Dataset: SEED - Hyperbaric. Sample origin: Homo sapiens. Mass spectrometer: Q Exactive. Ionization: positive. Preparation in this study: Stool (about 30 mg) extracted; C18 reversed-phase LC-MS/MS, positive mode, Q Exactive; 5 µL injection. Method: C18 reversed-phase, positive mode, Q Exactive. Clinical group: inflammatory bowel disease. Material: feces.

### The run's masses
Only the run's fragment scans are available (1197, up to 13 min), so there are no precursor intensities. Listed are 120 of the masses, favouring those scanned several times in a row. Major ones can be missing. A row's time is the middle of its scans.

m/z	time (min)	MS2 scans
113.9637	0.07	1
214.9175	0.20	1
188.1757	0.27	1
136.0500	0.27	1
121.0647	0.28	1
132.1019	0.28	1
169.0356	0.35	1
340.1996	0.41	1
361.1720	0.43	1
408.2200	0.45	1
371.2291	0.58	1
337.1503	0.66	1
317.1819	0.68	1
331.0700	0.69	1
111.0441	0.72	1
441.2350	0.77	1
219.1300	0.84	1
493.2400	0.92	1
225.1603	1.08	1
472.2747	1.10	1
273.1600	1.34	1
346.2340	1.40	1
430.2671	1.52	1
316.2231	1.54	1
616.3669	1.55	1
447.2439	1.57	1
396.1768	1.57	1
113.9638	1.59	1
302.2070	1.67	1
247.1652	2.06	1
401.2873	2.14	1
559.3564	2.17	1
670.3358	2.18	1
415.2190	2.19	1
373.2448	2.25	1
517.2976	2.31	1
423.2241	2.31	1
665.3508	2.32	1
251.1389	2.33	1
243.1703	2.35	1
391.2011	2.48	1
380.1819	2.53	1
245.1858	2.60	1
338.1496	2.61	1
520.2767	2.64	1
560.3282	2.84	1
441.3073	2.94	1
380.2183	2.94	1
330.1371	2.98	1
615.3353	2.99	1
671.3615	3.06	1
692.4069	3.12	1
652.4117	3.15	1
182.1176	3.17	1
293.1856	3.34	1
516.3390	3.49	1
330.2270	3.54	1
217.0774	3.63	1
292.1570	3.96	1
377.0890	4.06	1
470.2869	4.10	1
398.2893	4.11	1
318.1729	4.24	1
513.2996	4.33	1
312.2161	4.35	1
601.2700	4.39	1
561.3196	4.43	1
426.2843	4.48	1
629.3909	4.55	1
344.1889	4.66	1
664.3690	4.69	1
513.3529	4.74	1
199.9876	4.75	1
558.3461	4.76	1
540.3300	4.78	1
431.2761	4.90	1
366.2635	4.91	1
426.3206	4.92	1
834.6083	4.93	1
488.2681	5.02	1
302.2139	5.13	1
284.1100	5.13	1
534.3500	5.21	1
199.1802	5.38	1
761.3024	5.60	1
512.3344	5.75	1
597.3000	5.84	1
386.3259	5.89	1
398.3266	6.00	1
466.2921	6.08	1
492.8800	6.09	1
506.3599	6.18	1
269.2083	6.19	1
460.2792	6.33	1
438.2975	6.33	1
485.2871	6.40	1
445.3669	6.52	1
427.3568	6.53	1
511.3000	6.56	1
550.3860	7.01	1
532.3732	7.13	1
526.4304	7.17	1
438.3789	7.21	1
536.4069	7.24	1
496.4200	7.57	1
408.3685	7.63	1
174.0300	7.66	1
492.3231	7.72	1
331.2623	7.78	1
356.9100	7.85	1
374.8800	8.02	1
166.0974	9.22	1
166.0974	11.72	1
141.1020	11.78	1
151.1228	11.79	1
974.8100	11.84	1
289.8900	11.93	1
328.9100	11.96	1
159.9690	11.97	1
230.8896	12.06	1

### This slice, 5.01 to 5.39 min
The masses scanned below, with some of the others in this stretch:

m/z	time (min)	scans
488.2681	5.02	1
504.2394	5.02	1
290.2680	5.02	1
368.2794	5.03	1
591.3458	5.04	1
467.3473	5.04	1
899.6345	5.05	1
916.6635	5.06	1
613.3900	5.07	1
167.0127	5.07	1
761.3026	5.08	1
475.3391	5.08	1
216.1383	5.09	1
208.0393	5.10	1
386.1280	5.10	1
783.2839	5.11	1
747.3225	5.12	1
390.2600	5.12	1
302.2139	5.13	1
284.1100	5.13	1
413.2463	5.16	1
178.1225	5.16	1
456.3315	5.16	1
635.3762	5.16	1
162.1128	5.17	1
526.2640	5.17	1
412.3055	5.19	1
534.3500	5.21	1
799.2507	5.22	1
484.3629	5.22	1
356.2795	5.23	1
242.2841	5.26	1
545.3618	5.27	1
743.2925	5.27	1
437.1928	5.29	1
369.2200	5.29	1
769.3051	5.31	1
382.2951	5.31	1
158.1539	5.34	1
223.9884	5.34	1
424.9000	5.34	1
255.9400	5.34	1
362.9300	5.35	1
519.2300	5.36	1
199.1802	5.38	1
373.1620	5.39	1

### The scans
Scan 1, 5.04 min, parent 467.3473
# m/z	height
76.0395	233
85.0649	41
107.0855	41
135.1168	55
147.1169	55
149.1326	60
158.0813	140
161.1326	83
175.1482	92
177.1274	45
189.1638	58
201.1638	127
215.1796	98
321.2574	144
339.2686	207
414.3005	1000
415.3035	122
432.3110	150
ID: Tentative: Glycoursodeoxycholic acid (C26H43NO5, [M+NH4]+), CC(CCC(=O)NCC(=O)O)C1CCC2C3C(O)CC4CC(O)CCC4(C)C3CCC12C, or a close isomer.
Peaks: 76.0395 C2H6NO2+ | 147.1169 C11H15+ | 149.1326 C11H17+ | 158.0813 C7H12NO3+ | 161.1326 C12H17+ | 175.1482 C13H19+ | 177.1274 C12H17O+ | 189.1638 C14H21+ | 201.1638 C15H21+ | 215.1796 C16H23+ | 321.2574 C24H33+ | 339.2686 C24H35O+ | 414.3005 C26H40NO3+ loss of 2 H2O + NH3 | 432.3110 C26H42NO4+ loss of H2O + NH3

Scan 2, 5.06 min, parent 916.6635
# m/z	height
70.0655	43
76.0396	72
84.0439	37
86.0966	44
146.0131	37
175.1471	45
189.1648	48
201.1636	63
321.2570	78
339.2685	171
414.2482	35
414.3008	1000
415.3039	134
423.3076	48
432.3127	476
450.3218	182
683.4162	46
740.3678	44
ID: Elutes with scan 1, and the two masses fit one molecule, C26H43NO5, as [M+NH4]+ there and [2M+NH4]+ here. So this ion is probably C52H90N3O10+.
Peaks: 70.0655 C4H8N+ | 76.0396 C2H6NO2+ | 86.0966 C5H12N+ | 189.1648 C14H21+ | 201.1636 C15H21+ | 321.2570 C24H33+ | 339.2685 C24H35O+ | 414.3008 C26H40NO3+ | 423.3076 C20H43N2O7+ | 432.3127 C29H40N2O+• | 450.3218 C26H44NO5+

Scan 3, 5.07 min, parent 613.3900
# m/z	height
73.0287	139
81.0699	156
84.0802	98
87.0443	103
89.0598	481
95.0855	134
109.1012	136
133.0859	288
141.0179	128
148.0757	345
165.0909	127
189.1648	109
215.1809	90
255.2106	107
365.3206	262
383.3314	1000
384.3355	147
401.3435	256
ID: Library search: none. No confident formula. Small ions: 133.0859 C6H13O3+, 109.1012 C8H13+, 95.0855 C7H11+, 89.0598 C4H9O2+, 87.0443 C4H7O2+, 84.0802 C5H10N+, 81.0699 C6H9+, 73.0287 C3H5O2+. Often a marker: 133.0859 (polyethylene glycol unit), 89.0598 (polyethylene glycol unit); isomers are possible.

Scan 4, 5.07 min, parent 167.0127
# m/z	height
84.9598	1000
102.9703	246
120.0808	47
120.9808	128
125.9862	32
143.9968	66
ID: Likely inorganic or metal-containing ion. (p = 0.80)

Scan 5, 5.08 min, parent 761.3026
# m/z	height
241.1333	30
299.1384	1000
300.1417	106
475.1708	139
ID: Best ion formula, uncertain: C39H45N4O12+. (p = 0.62).
Peaks: 299.1384 C17H19N2O3+ | 475.1708 C23H27N2O9+

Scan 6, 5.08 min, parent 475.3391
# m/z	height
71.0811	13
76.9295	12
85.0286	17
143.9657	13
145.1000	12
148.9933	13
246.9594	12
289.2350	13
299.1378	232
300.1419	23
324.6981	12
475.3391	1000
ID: Ion formula C27H48NaO5+; adduct and structure open. This ion alone may not settle the call.

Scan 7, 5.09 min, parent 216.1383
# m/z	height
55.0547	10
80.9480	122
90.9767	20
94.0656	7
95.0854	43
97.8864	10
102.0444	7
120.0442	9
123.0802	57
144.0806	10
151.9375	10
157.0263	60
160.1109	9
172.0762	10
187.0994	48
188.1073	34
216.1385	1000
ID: Best ion formula, uncertain: C14H18NO+. The call may need more than this one scan.

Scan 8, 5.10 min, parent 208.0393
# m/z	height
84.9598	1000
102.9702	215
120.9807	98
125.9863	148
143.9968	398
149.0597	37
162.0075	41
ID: Probably not a sample metabolite as such: calcium adduct ion, CaC7H10N3O2+. (p = 0.80)

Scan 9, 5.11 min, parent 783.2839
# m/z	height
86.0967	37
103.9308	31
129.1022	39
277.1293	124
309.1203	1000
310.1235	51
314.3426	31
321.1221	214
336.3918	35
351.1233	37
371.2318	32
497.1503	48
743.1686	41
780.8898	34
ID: Best ion formula, uncertain: C39H44N4NaO12+. (p = 0.55).
Peaks: 277.1293 C13H17N4O3+ | 321.1221 C17H18N2NaO3+
Structure candidates for C39H44N4O12 [M+Na]+, most likely first: Bilirubin glucuronide, C=CC1=C(C)C(=Cc2[nH]c(Cc3[nH]c(C=C4NC(=O)C(C)=C4C=C)c(C)c3CCC(=O)O)c(CCC(=O)OC3OC(C(=O)O)C(O)C(O)C3O)c2C)NC1=O, p=0.24 | mono(glucosyluronic acid)bilirubin, C=CC1=C(C)C(=Cc2[nH]c(Cc3[nH]c(C=C4NC(=O)C(C)=C4C=C)c(C)c3CCC(=O)OC3OC(C(=O)O)C(O)C(O)C3O)c(CCC(=O)O)c2C)NC1=O, p=0.20 | other, p=0.56

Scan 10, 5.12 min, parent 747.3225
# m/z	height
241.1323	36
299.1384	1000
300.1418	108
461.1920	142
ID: [M+H]+ of C39H46N4O11; a weak lead is C=CC1=C(C)C(=Cc2[nH]c(Cc3[nH]c(C=C4NC(=O)C(C)=C4C=C)c(C)c3CCC(=O)OCC3OC(O)C(O)C(O)C3O)c(CCC(=O)O)c2C)NC1=O or something close to it. (p = 0.52).
Peaks: 299.1384 C17H19N2O3+ | 461.1920 C23H29N2O8+
Structure candidates for C39H46N4O11 [M+H]+, most likely first: C=CC1=C(C)C(=Cc2[nH]c(Cc3[nH]c(C=C4NC(=O)C(C)=C4C=C)c(C)c3CCC(=O)OCC3OC(O)C(O)C(O)C3O)c(CCC(=O)O)c2C)NC1=O, p=0.08 | C=CC1=C(C)C(=Cc2[nH]c(Cc3[nH]c(C=C4NC(=O)C(C)=C4C=C)c(C)c3CCC(=O)O)c(CCC(=O)OC3OC(CO)C(O)C(O)C3O)c2C)NC1=O, p=0.08 | C=CC1=C(C)C(=Cc2[nH]c(Cc3[nH]c(C=C4NC(=O)C(C)=C4C=C)c(C)c3CCC(=O)O)c(CCC(=O)OC3C(O)OC(CO)C(O)C3O)c2C)NC1=O (in silico), p=0.03 | other, p=0.81

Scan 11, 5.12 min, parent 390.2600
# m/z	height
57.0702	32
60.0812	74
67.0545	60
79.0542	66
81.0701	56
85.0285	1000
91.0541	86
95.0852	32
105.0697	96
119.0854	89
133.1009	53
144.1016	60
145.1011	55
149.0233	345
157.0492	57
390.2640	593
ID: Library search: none. No confident formula. Small ions: 145.1011 C11H13+, 144.1016 C7H14NO2+, 133.1009 C10H13+, 119.0854 C9H11+, 105.0697 C8H9+, 91.0541 C7H7+, 85.0285 C4H5O2+, 81.0701 C6H9+, 79.0542 C6H7+, 67.0545 C5H7+, 60.0812 C3H10N+. Often a marker: 85.0285 (the acylcarnitine marker); isomers are possible.

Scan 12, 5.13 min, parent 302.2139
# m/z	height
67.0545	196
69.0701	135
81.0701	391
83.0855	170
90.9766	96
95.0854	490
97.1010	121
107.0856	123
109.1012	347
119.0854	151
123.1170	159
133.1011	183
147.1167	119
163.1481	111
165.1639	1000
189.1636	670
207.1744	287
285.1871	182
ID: Best ion formula, uncertain: C16H32NO2S+. A better scan would help confirm this. (p = 0.78).
Peaks: 67.0545 C5H7+ | 69.0701 C5H9+ | 81.0701 C6H9+ | 83.0855 C6H11+ | 95.0854 C7H11+ | 97.1010 C7H13+ | 107.0856 C8H11+ | 109.1012 C8H13+ loss of C8H19NO2S | 119.0854 C9H11+ | 123.1170 C9H15+ loss of C7H17NO2S | 133.1011 C10H13+ | 147.1167 C11H15+ | 163.1481 C12H19+ | 165.1639 C12H21+ loss of C4H11NO2S | 189.1636 C14H21+ | 207.1744 C14H23O+

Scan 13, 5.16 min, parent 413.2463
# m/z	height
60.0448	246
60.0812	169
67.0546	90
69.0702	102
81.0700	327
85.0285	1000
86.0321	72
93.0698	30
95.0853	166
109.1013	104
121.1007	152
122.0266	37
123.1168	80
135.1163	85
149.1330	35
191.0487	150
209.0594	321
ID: Likely formula C21H36N2O4S ([M+H]+, ion C21H37N2O4S+). (p = 0.90).
Peaks: 60.0448 C2H6NO+ | 60.0812 C3H10N+ | 67.0546 C5H7+ | 69.0702 C5H9+ | 81.0700 C6H9+ | 85.0285 C4H5O2+ | 95.0853 C7H11+ | 109.1013 C8H13+ | 121.1007 C9H13+ | 123.1168 C9H15+ | 135.1163 C10H15+
Structure candidates for C21H36N2O4S [M+H]+, most likely first: CC(C)=CCCC(C)=CCCC(C)=CCSCC(NC(=O)C(N)CO)C(=O)O (in silico), p=0.21 | other, p=0.79

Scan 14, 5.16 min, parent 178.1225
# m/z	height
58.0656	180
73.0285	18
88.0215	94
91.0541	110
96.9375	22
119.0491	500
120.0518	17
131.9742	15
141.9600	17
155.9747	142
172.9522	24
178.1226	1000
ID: Ion formula C11H16NO+; adduct and structure open. A better scan would help confirm this. (p = 0.98).
Peaks: 58.0656 C3H8N+ loss of C8H8O | 91.0541 C7H7+ loss of C4H9NO | 119.0491 C8H7O+ loss of C3H9N | 178.1226 precursor
Structure candidates for C11H16NO [M]+, most likely first: trimethyl(phenacyl)azanium, C[N+](C)(C)CC(=O)c1ccccc1, p=0.20 | (3-formylphenyl)methyl-trimethylazanium, C[N+](C)(C)Cc1cccc(C=O)c1, p=0.16 | (2-formylphenyl)methyl-trimethylazanium, C[N+](C)(C)Cc1ccccc1C=O, p=0.15 | (4-formylphenyl)methyl-trimethylazanium, C[N+](C)(C)Cc1ccc(C=O)cc1, p=0.03 | other, p=0.46

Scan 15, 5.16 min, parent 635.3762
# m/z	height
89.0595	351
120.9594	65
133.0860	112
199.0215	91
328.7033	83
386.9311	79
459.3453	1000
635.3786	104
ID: Likely formula C33H56O10 ([M+Na]+, ion C33H56NaO10+). (p = 0.81).
Peaks: 89.0595 C4H9O2+ | 133.0860 C6H13O3+ | 199.0215 C6H8NaO6+ | 459.3453 C27H48NaO4+ loss of C6H8O6 | 635.3786 precursor

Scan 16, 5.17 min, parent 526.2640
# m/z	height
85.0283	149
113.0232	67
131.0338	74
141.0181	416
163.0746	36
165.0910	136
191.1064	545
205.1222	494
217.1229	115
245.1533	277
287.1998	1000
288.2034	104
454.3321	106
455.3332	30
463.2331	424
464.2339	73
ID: Likely formula C26H36O10 ([M+NH4]+, ion C26H40NO10+). (p = 0.87). Likely class: Prenol lipids.
Peaks: 85.0283 C4H5O2+ | 113.0232 C5H5O3+ | 131.0338 C5H7O4+ | 141.0181 C6H5O4+ | 165.0910 C10H13O2+ | 191.1064 C12H15O2+ | 205.1222 C13H17O2+ | 217.1229 C14H17O2+ | 245.1533 C16H21O2+ | 287.1998 C19H27O2+ | 463.2331 C25H35O8+ loss of CH5NO2

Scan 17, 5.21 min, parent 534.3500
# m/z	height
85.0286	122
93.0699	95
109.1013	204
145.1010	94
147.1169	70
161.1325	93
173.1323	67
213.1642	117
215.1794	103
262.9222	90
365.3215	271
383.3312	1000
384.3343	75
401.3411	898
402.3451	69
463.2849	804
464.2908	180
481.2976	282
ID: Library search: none. No confident formula. Small ions: 173.1323 C13H17+, 161.1325 C12H17+, 147.1169 C11H15+, 145.1010 C11H13+, 109.1013 C8H13+, 93.0699 C7H9+, 85.0286 C4H5O2+.

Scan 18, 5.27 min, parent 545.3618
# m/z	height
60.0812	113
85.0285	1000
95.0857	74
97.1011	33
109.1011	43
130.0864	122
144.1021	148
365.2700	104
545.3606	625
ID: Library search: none. Candidate ion formulas, none certain: C28H53N2O6S+, score 0.54. Assuming C28H53N2O6S+: fragments: 365.2700 C22H37O4+, 144.1021 C7H14NO2+, 130.0864 C6H12NO2+, 109.1011 C8H13+, 95.0857 C7H11+, 85.0285 C4H5O2+, 60.0812 C3H10N+.

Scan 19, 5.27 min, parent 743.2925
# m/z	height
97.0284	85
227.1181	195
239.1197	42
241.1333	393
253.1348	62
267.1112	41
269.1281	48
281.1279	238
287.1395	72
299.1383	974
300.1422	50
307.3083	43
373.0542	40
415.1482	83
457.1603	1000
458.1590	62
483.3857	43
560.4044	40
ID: Best ion formula, uncertain: C39H43N4O11+. (p = 0.77).
Peaks: 97.0284 C5H5O2+ | 227.1181 C14H15N2O+ | 241.1333 C15H17N2O+ | 269.1281 C16H17N2O2+ | 281.1279 C17H17N2O2+ | 287.1395 C16H19N2O3+ | 299.1383 C17H19N2O3+ | 457.1603 C23H25N2O8+ | 458.1590 C27H24NO6+

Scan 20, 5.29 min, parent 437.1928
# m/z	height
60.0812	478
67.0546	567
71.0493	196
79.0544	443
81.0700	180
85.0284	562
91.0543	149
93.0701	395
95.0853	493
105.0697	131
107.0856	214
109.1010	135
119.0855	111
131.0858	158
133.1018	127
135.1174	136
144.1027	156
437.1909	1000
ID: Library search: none. No confident formula. Small ions: 135.1174 C10H15+, 133.1018 C10H13+, 131.0858 C10H11+, 119.0855 C9H11+, 109.1010 C8H13+, 107.0856 C8H11+, 105.0697 C8H9+, 95.0853 C7H11+, 93.0701 C7H9+, 91.0543 C7H7+, 85.0284 C4H5O2+, 81.0700 C6H9+, 79.0544 C6H7+, 71.0493 C4H7O+, 67.0546 C5H7+, 60.0812 C3H10N+. Often a marker: 91.0543 (benzyl or tropylium), 85.0284 (the acylcarnitine marker); isomers are possible.

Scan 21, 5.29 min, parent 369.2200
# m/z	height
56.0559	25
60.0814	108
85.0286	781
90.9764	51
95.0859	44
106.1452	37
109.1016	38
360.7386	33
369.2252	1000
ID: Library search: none. Candidate ion formulas, none certain: C19H33N2O3S+, score 0.12. Small ions: 95.0859 C7H11+, 85.0286 C4H5O2+. Often a marker: 85.0286 (the acylcarnitine marker); isomers are possible.

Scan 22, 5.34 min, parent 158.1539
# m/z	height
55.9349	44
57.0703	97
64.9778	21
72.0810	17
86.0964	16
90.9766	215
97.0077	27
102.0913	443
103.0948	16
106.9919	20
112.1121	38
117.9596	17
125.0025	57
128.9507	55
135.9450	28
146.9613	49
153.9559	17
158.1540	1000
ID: Likely formula C9H19NO ([M+H]+, ion C9H20NO+). (p = 0.88).
Peaks: 57.0703 C4H9+ loss of C5H11NO | 102.0913 C5H12NO+ loss of C4H8 | 112.1121 C7H14N+ loss of C2H6O | 158.1540 precursor
Structure candidates for C9H19NO [M+H]+, most likely first: 3-methyl-N-(2-methylpropyl)butanamide, CC(C)CNC(=O)CC(C)C, p=0.06 | N-(2-methylpropyl)pentanamide, CCCCC(=O)NCC(C)C, p=0.06 | N,N-dibutylformamide, CCCCN(C=O)CCCC, p=0.05 | other, p=0.83

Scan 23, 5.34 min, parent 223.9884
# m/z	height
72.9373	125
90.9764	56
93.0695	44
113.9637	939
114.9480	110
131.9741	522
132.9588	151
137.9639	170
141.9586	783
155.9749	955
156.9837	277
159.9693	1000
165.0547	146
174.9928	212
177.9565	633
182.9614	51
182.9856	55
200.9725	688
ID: Likely inorganic or metal-containing ion. (p = 0.80)

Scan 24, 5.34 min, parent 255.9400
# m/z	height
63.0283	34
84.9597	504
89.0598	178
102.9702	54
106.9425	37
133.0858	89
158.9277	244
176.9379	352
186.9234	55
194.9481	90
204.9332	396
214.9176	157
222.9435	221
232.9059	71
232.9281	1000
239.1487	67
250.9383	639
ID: Likely inorganic or metal-containing ion. (p = 0.80)

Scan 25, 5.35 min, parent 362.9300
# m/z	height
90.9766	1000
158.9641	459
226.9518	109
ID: Likely salt cluster ion. (p = 0.97)

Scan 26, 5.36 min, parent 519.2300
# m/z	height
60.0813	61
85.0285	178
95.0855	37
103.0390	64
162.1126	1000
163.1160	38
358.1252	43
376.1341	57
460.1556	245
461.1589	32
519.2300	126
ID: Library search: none. No confident formula. Neutral losses: C3H9N to 460.1556. Small ions: 162.1126 C7H16NO3+, 103.0390 C4H7O3+, 85.0285 C4H5O2+, 60.0813 C3H10N+. Often a marker: 85.0285 (the acylcarnitine marker); isomers are possible.

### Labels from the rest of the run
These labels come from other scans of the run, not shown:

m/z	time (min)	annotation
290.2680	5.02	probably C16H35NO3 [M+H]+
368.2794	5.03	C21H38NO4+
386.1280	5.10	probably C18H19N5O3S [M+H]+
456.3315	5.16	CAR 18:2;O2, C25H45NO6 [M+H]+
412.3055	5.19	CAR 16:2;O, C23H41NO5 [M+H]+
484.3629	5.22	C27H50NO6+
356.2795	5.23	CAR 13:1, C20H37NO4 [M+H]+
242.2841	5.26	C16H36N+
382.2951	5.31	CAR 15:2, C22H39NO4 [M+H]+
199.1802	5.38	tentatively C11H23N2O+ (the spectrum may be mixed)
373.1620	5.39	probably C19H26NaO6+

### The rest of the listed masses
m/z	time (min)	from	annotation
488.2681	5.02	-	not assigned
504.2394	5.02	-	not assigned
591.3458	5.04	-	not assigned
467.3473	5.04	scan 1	tentatively Glycoursodeoxycholic acid or an isomer, C26H43NO5 [M+NH4]+
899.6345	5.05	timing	probably [2M+H]+ of the molecule that gives 467.3473 (tentatively Glycoursodeoxycholic acid or an isomer)
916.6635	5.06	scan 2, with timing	probably [2M+NH4]+ of the molecule that gives 467.3473 (tentatively Glycoursodeoxycholic acid or an isomer)
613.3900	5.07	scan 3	not assigned
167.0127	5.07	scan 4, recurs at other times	probably an inorganic or metal-containing ion (perhaps background, or a peak's tail)
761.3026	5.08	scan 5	tentatively C39H45N4O12+
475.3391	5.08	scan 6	probably C27H48NaO5+
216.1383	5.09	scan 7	tentatively C14H18NO+
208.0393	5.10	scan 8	probably a calcium adduct ion
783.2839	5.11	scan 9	tentatively C39H44N4NaO12+
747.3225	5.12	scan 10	tentatively C=CC1=C(C)C(=Cc2[nH]c(Cc3[nH]c(C=C4NC(=O)C(C)=C4C=C)c(C)c3CCC(=O)OCC3OC(O)C(O)C(O)C3O)c(CCC(=O)O)c2C)NC1=O or an isomer, C39H46N4O11 [M+H]+
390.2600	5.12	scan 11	not assigned
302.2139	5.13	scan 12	tentatively C16H32NO2S+
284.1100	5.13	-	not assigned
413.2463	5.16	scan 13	probably C21H36N2O4S [M+H]+
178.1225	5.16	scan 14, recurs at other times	probably C11H16NO+ (perhaps background, or a peak's tail)
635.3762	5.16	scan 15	probably C33H56O10 [M+Na]+
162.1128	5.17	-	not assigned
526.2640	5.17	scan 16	probably C26H36O10 [M+NH4]+
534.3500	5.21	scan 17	not assigned
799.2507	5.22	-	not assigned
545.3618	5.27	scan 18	not assigned
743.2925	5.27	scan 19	tentatively C39H43N4O11+
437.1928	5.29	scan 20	not assigned
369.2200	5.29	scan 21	not assigned
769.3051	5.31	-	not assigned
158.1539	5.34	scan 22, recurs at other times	probably C9H19NO [M+H]+ (perhaps background, or a peak's tail)
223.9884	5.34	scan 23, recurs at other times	probably an inorganic or metal-containing ion (perhaps background, or a peak's tail)
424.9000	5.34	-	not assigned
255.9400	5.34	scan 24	probably an inorganic or metal-containing ion
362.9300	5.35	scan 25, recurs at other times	probably a salt cluster ion (perhaps background, or a peak's tail)
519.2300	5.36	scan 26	not assigned

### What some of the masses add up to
- At 5.04 min, 3 masses probably come from one molecule, tentatively Glycoursodeoxycholic acid or an isomer (C26H43NO5): 467.3473 [M+NH4]+, 899.6345 [2M+H]+ and 916.6635 [2M+NH4]+.